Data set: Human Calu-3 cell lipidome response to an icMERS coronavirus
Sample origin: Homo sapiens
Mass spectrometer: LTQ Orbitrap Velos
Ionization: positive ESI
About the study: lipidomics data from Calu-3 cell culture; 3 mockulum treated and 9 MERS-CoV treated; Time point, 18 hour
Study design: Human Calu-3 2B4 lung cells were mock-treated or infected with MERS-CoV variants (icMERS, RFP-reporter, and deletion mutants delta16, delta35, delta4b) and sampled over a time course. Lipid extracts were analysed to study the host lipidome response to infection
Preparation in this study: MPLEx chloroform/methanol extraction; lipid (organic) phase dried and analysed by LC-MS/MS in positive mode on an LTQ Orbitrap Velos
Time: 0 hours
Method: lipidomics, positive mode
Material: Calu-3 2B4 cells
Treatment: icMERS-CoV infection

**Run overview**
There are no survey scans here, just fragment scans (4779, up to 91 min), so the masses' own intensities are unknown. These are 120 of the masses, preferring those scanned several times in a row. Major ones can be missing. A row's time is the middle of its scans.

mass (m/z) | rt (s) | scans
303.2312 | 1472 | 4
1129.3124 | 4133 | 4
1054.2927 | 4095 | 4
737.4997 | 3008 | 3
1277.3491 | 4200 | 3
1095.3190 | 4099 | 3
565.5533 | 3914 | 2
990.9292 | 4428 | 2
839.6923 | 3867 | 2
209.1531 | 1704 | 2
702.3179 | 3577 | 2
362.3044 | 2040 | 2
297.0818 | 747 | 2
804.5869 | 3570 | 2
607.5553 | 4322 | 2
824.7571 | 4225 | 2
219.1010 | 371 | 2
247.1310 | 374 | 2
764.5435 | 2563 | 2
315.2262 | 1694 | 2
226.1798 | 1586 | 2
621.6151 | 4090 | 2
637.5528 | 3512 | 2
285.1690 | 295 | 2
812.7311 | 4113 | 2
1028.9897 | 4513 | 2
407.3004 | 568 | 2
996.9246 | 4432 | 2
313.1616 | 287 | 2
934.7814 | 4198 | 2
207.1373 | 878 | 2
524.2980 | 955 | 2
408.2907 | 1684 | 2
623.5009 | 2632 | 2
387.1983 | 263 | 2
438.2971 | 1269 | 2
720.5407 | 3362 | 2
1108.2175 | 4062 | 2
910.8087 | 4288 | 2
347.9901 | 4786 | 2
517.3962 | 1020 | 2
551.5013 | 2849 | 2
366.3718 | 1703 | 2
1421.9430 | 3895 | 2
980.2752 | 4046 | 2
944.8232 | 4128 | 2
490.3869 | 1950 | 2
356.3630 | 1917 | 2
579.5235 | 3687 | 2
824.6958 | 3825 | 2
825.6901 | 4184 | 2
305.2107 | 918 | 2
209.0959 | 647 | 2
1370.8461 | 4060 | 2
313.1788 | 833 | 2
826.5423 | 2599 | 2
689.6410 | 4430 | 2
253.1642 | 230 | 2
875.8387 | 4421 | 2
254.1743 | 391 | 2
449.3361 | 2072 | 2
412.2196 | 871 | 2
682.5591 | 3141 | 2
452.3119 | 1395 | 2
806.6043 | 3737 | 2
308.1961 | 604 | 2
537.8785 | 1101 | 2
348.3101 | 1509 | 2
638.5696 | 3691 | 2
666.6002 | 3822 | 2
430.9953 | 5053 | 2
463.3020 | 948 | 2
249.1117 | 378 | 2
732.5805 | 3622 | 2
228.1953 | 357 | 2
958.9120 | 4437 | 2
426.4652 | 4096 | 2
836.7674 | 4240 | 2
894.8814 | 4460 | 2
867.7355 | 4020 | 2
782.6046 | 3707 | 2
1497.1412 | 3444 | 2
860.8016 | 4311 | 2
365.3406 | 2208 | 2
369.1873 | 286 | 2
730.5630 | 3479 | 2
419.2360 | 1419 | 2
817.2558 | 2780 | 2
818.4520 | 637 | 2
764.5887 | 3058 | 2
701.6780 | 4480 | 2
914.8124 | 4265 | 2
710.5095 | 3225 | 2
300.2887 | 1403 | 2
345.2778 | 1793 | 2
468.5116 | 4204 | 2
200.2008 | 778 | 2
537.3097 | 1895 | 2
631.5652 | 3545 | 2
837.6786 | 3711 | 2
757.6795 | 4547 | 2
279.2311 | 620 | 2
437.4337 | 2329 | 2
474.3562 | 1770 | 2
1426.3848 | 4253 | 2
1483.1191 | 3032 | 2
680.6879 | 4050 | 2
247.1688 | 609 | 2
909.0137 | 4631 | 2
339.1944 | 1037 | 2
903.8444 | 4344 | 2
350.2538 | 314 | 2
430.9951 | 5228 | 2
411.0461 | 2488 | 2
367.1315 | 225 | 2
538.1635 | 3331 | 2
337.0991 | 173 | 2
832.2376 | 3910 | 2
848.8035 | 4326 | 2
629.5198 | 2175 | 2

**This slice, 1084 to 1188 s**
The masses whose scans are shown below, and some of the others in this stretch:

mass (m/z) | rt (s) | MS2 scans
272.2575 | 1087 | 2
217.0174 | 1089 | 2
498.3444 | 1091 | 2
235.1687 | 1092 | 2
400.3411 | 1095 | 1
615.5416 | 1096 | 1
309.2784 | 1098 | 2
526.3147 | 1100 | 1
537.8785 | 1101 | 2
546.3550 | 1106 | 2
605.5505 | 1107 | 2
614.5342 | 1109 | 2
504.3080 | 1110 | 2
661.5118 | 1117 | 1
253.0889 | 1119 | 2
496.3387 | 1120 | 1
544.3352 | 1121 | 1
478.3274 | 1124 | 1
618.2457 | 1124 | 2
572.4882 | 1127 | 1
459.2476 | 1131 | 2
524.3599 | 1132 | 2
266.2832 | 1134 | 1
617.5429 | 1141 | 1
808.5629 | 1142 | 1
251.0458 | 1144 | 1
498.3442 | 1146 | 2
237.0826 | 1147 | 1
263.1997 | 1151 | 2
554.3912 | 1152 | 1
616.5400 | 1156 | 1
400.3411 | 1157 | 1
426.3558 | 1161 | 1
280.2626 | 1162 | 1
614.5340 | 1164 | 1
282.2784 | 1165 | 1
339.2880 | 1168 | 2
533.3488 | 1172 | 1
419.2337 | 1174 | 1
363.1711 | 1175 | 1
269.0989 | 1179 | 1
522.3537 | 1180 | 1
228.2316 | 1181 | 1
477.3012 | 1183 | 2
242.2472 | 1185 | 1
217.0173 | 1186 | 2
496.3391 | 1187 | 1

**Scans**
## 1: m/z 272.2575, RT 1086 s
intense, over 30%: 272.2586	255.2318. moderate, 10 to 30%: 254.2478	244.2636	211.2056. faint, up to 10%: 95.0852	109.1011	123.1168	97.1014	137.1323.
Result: Tentatively Myristoyl Ethanolamide, CCCCCCCCCCCCCC(=O)NCCO or a related isomer (C16H33NO2, [M+H]+). Confidence 0.62. Class: Organonitrogen compounds.
Peak assignments:
- 95.0852 C7H11+
- 97.1014 C7H13+ loss of C9H21NO2
- 109.1011 C8H13+
- 123.1168 C9H15+
- 137.1323 C10H17+
- 211.2056 C14H27O+ loss of C2H7NO
- 244.2636 C15H34NO+ loss of CO
- 254.2478 C16H32NO+ loss of H2O
- 255.2318 C16H31O2+ loss of NH3
- 272.2586 C16H34NO2+ (precursor)

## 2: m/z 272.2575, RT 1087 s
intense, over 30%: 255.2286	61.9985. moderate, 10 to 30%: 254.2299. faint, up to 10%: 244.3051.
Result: Ion formula probably C16H34NO2+. This scan alone may not settle the call.

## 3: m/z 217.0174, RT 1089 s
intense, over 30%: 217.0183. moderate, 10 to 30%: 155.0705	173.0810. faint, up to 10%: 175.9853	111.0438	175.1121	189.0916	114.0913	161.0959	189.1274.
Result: Not annotated.

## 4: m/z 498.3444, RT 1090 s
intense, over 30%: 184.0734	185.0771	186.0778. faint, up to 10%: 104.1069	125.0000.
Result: Ion formula probably C24H51NO7P+. The selected precursor is its M+2 isotope peak. Confidence 0.85.

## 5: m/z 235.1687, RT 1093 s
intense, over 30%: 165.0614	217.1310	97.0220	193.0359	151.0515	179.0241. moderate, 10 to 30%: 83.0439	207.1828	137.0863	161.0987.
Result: The ion is C15H23O2+. This scan alone may not settle the call. Some main peaks are unassigned, so the spectrum may be mixed.

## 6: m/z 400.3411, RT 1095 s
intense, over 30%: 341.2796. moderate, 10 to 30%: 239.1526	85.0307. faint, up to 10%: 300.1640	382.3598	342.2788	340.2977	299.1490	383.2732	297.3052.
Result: Ion formula probably C23H46NO4+. Some main peaks are unassigned, so the spectrum may be mixed.

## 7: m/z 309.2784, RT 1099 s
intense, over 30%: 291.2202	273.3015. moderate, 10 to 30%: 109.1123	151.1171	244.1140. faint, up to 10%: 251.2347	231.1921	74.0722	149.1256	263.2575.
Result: The ion is C20H37O2+. This scan alone may not settle the call. Some main peaks are unassigned, so the spectrum may be mixed.

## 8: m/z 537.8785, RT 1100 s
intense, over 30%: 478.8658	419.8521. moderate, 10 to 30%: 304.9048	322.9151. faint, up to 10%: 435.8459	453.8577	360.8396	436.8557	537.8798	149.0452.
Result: Likely inorganic or metal-containing ion. Confidence 0.80.

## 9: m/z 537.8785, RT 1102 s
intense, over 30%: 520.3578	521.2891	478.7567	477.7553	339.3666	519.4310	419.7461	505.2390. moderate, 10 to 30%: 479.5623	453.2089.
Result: Likely inorganic or metal-containing ion. This scan alone may not settle the call. Confidence 0.78.

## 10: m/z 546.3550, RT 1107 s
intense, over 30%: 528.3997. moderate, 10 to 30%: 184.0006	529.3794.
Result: The ion is C28H53NO7P+. This scan alone may not settle the call. Some main peaks are unassigned, so the spectrum may be mixed.

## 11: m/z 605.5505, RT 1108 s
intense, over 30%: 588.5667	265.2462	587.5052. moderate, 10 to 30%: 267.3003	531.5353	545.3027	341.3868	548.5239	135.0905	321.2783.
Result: The ion is C39H73O4+. This scan alone may not settle the call.

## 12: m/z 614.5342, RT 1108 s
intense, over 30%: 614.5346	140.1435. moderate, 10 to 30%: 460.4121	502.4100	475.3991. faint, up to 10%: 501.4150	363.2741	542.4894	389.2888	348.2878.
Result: Likely inorganic or metal-containing ion. This scan alone may not settle the call. Confidence 0.78.

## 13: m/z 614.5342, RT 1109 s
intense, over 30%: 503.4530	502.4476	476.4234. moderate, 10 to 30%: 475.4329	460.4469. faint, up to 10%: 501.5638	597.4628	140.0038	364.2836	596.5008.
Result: Likely inorganic or metal-containing ion. This scan alone may not settle the call. Confidence 0.78.

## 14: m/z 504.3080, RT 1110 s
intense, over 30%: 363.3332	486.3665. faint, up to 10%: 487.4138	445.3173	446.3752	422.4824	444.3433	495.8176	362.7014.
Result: The ion is C25H47NO7P+. This scan alone may not settle the call.

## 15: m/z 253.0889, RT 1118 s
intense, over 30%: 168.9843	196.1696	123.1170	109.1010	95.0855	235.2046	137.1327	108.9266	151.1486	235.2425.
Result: Small ions: 123.1170 C9H15+, 109.1010 C8H13+, 95.0855 C7H11+.

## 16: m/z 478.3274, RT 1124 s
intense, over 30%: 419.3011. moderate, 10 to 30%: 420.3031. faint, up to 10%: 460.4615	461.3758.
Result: The ion is C24H49NO6P+. This scan alone may not settle the call.

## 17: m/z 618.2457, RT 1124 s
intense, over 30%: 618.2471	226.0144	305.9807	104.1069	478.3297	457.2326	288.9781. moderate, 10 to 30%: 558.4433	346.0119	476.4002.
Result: Small ions: 104.1069 C5H14NO+.

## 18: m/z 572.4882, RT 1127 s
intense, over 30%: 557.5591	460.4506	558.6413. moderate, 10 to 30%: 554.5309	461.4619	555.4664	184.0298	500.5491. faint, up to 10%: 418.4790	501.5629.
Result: Ion formula probably C33H66NO6+. This scan alone may not settle the call.

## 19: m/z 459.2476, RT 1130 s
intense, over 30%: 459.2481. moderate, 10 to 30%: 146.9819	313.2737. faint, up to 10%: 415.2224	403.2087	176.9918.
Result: Tentatively C=COP(=O)(O)OCC(O)COC(=O)CCCCCCCCCCCCCCC or a related isomer (C21H41O7P, [M+Na]+). Confidence 0.51. Class: Glycerophospholipids.
Peak assignments:
- 146.9819 C2H5NaO4P+
- 313.2737 C19H37O3+ loss of C2H4NaO4P
- 415.2224 C19H37NaO6P+ loss of C2H4O
- 459.2481 C21H41NaO7P+ (precursor)
Ranked candidates for C21H41O7P [M+Na]+:
- C=COP(=O)(O)OCC(O)COC(=O)CCCCCCCCCCCCCCC: 0.25
- CCCCCCCCCCCCCCCC(=O)OCC(O)COP1(=O)OCCO1 (in silico): 0.10
- something else: 0.65

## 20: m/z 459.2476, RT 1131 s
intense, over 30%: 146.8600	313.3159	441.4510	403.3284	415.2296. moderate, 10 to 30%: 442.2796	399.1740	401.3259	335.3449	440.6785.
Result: Ion formula probably C21H41NaO7P+. This scan alone may not settle the call.

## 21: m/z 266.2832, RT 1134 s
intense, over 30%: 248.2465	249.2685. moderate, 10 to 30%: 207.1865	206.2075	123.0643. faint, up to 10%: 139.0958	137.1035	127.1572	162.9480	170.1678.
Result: Ion formula probably C18H36N+. Some main peaks are unassigned, so the spectrum may be mixed.

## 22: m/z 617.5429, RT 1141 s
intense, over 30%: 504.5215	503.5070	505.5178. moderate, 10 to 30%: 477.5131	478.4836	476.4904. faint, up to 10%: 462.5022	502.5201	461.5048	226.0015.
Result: Likely inorganic or metal-containing ion. Confidence 0.65.

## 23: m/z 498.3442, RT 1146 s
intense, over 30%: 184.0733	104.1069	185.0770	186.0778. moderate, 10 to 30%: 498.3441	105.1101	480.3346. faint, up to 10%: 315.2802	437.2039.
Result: Ion formula probably C24H51NO7P+. The selected precursor is its M+2 isotope peak. Confidence 0.64.

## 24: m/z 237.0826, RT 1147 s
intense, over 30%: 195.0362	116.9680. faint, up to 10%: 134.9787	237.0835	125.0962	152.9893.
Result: Likely inorganic or metal-containing ion. Confidence 0.93.

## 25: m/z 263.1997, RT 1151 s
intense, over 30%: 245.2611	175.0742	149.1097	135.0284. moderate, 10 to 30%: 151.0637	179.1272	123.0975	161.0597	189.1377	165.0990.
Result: The ion is C17H27O2+. This scan alone may not settle the call. Some main peaks are unassigned, so the spectrum may be mixed.

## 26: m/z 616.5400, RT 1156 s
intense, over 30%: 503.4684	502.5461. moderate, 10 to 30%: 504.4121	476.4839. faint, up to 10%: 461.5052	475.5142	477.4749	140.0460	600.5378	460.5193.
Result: Likely inorganic or metal-containing ion. This scan alone may not settle the call. Confidence 0.78.

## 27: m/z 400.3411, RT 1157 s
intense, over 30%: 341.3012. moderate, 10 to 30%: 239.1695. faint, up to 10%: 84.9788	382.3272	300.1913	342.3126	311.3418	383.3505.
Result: The ion is C23H46NO4+. Some main peaks are unassigned, so the spectrum may be mixed.

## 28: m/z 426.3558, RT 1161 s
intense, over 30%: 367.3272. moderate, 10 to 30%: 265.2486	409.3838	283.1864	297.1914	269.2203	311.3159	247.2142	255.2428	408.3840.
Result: Ion formula probably C25H48NO4+. This scan alone may not settle the call.

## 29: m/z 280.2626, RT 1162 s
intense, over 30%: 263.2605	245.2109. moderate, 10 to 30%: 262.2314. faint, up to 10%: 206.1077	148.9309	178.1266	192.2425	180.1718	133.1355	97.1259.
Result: Ion formula probably C18H34NO+. Confidence 0.88.

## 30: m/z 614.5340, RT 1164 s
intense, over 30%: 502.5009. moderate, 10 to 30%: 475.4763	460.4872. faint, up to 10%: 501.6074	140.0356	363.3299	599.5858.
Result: Likely inorganic or metal-containing ion. This scan alone may not settle the call. Confidence 0.78.

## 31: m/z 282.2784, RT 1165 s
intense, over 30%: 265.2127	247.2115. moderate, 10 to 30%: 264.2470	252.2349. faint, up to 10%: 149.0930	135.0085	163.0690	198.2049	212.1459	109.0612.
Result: The ion is C18H36NO+. This scan alone may not settle the call. Some main peaks are unassigned, so the spectrum may be mixed.

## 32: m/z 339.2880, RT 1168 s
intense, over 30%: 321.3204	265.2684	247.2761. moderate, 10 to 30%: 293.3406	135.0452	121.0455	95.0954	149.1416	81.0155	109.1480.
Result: The ion is C21H39O3+. This scan alone may not settle the call. Some main peaks are unassigned, so the spectrum may be mixed.

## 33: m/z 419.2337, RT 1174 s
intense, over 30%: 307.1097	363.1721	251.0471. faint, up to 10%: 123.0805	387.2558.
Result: Tentatively CC(C)(C)c1ccc(OP(=O)(O)Oc2ccccc2C(C)(C)C)c(C(C)(C)C)c1 or a related isomer (C24H35O4P, [M+H]+). Confidence 0.50. Class: Organic phosphoric acids and derivatives.
Peak assignments:
- 251.0471 C12H12O4P+ loss of C12H24
- 307.1097 C16H20O4P+ loss of C8H16
- 363.1721 C20H28O4P+ loss of C4H8
Ranked candidates for C24H35O4P [M+H]+:
- CC(C)(C)c1ccc(OP(=O)(O)Oc2ccccc2C(C)(C)C)c(C(C)(C)C)c1: 0.13
- CC(C)(C)c1ccc(OP(=O)(O)Oc2ccc(C(C)(C)C)cc2C(C)(C)C)cc1 (in silico): 0.05
- something else: 0.82

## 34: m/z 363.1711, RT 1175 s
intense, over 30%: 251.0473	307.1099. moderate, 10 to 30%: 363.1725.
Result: Likely formula C20H27O4P ([M+H]+, ion C20H28O4P+). Confidence 0.72.
Peak assignments:
- 251.0473 C12H12O4P+ loss of C8H16
- 307.1099 C16H20O4P+ loss of C4H8
- 363.1725 C20H28O4P+ (precursor)
Ranked candidates for C20H27O4P [M+H]+:
- bis(4-tert-butylphenyl) hydrogen phosphate, CC(C)(C)c1ccc(OP(=O)(O)Oc2ccc(C(C)(C)C)cc2)cc1: 0.28
- bis(2-tert-butylphenyl) hydrogen phosphate, CC(C)(C)c1ccccc1OP(=O)(O)Oc1ccccc1C(C)(C)C: 0.08
- something else: 0.64

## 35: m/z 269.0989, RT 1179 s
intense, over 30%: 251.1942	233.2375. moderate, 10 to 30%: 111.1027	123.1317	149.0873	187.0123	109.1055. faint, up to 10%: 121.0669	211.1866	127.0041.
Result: Ion formula probably C17H17OS+. This scan alone may not settle the call. Some main peaks are unassigned, so the spectrum may be mixed.

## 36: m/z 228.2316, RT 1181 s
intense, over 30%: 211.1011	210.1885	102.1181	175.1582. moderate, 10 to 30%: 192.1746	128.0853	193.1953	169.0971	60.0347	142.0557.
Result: Ion formula probably C14H30NO+. Some main peaks are unassigned, so the spectrum may be mixed.

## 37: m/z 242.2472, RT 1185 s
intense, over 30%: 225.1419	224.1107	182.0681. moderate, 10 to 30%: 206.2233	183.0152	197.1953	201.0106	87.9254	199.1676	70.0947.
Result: Ion formula probably C15H32NO+. Some main peaks are unassigned, so the spectrum may be mixed.

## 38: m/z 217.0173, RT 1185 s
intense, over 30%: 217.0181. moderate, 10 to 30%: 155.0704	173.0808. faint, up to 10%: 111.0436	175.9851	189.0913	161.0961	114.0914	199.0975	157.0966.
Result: Unknown.

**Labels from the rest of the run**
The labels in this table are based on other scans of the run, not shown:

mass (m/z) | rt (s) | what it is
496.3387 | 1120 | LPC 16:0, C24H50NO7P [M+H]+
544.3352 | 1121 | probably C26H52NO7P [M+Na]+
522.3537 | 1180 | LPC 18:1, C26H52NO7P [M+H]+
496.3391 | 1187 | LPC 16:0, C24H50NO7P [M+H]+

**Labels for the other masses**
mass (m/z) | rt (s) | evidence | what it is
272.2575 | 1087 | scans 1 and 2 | tentatively Myristoyl Ethanolamide or an isomer, C16H33NO2 [M+H]+
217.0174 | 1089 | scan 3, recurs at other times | unknown (perhaps background, or a peak's tail)
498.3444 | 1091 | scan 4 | perhaps an isotope peak of C24H51NO7P+
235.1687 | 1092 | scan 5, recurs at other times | probably C15H23O2+ (the spectrum may be mixed) (perhaps background, or a peak's tail)
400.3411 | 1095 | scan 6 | tentatively C23H46NO4+ (the spectrum may be mixed)
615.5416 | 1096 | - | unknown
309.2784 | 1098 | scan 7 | probably C20H37O2+ (the spectrum may be mixed)
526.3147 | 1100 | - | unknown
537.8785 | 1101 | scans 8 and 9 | probably an inorganic or metal-containing ion
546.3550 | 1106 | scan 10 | probably C28H53NO7P+ (the spectrum may be mixed)
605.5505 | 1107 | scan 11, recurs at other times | probably C39H73O4+ (perhaps background, or a peak's tail)
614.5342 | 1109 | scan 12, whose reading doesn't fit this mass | unknown
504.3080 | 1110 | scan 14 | probably C25H47NO7P+
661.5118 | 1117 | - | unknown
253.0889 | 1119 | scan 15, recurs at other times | unknown (perhaps background, or a peak's tail)
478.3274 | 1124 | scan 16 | probably C24H49NO6P+
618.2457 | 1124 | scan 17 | unknown
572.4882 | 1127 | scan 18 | tentatively C33H66NO6+
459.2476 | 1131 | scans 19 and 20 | tentatively C=COP(=O)(O)OCC(O)COC(=O)CCCCCCCCCCCCCCC or an isomer, C21H41O7P [M+Na]+
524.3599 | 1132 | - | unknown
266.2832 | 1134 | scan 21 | tentatively C18H36N+ (the spectrum may be mixed)
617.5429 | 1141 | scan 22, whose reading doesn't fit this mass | unknown
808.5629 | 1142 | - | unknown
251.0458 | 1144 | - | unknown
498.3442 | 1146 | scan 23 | perhaps an isotope peak of C24H51NO7P+
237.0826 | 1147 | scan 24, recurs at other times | probably an inorganic or metal-containing ion (perhaps background, or a peak's tail)
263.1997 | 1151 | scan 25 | probably C17H27O2+ (the spectrum may be mixed)
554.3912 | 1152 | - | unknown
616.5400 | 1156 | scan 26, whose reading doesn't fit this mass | unknown
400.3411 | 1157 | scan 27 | probably C23H46NO4+ (the spectrum may be mixed)
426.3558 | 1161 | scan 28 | tentatively C25H48NO4+
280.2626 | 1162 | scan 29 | tentatively C18H34NO+
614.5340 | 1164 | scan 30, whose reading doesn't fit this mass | unknown
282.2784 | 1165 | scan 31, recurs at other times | probably C18H36NO+ (the spectrum may be mixed) (perhaps background, or a peak's tail)
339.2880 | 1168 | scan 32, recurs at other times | probably C21H39O3+ (the spectrum may be mixed) (perhaps background, or a peak's tail)
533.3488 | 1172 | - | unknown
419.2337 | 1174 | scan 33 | tentatively CC(C)(C)c1ccc(OP(=O)(O)Oc2ccccc2C(C)(C)C)c(C(C)(C)C)c1 or an isomer, C24H35O4P [M+H]+, usually a lab contaminant
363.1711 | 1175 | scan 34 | probably C20H27O4P [M+H]+
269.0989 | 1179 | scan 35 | tentatively C17H17OS+ (the spectrum may be mixed)
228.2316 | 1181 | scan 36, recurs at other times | tentatively C14H30NO+ (the spectrum may be mixed) (perhaps background, or a peak's tail)
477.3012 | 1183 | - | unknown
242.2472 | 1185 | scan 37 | tentatively C15H32NO+ (the spectrum may be mixed)
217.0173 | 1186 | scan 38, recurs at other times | unknown (perhaps background, or a peak's tail)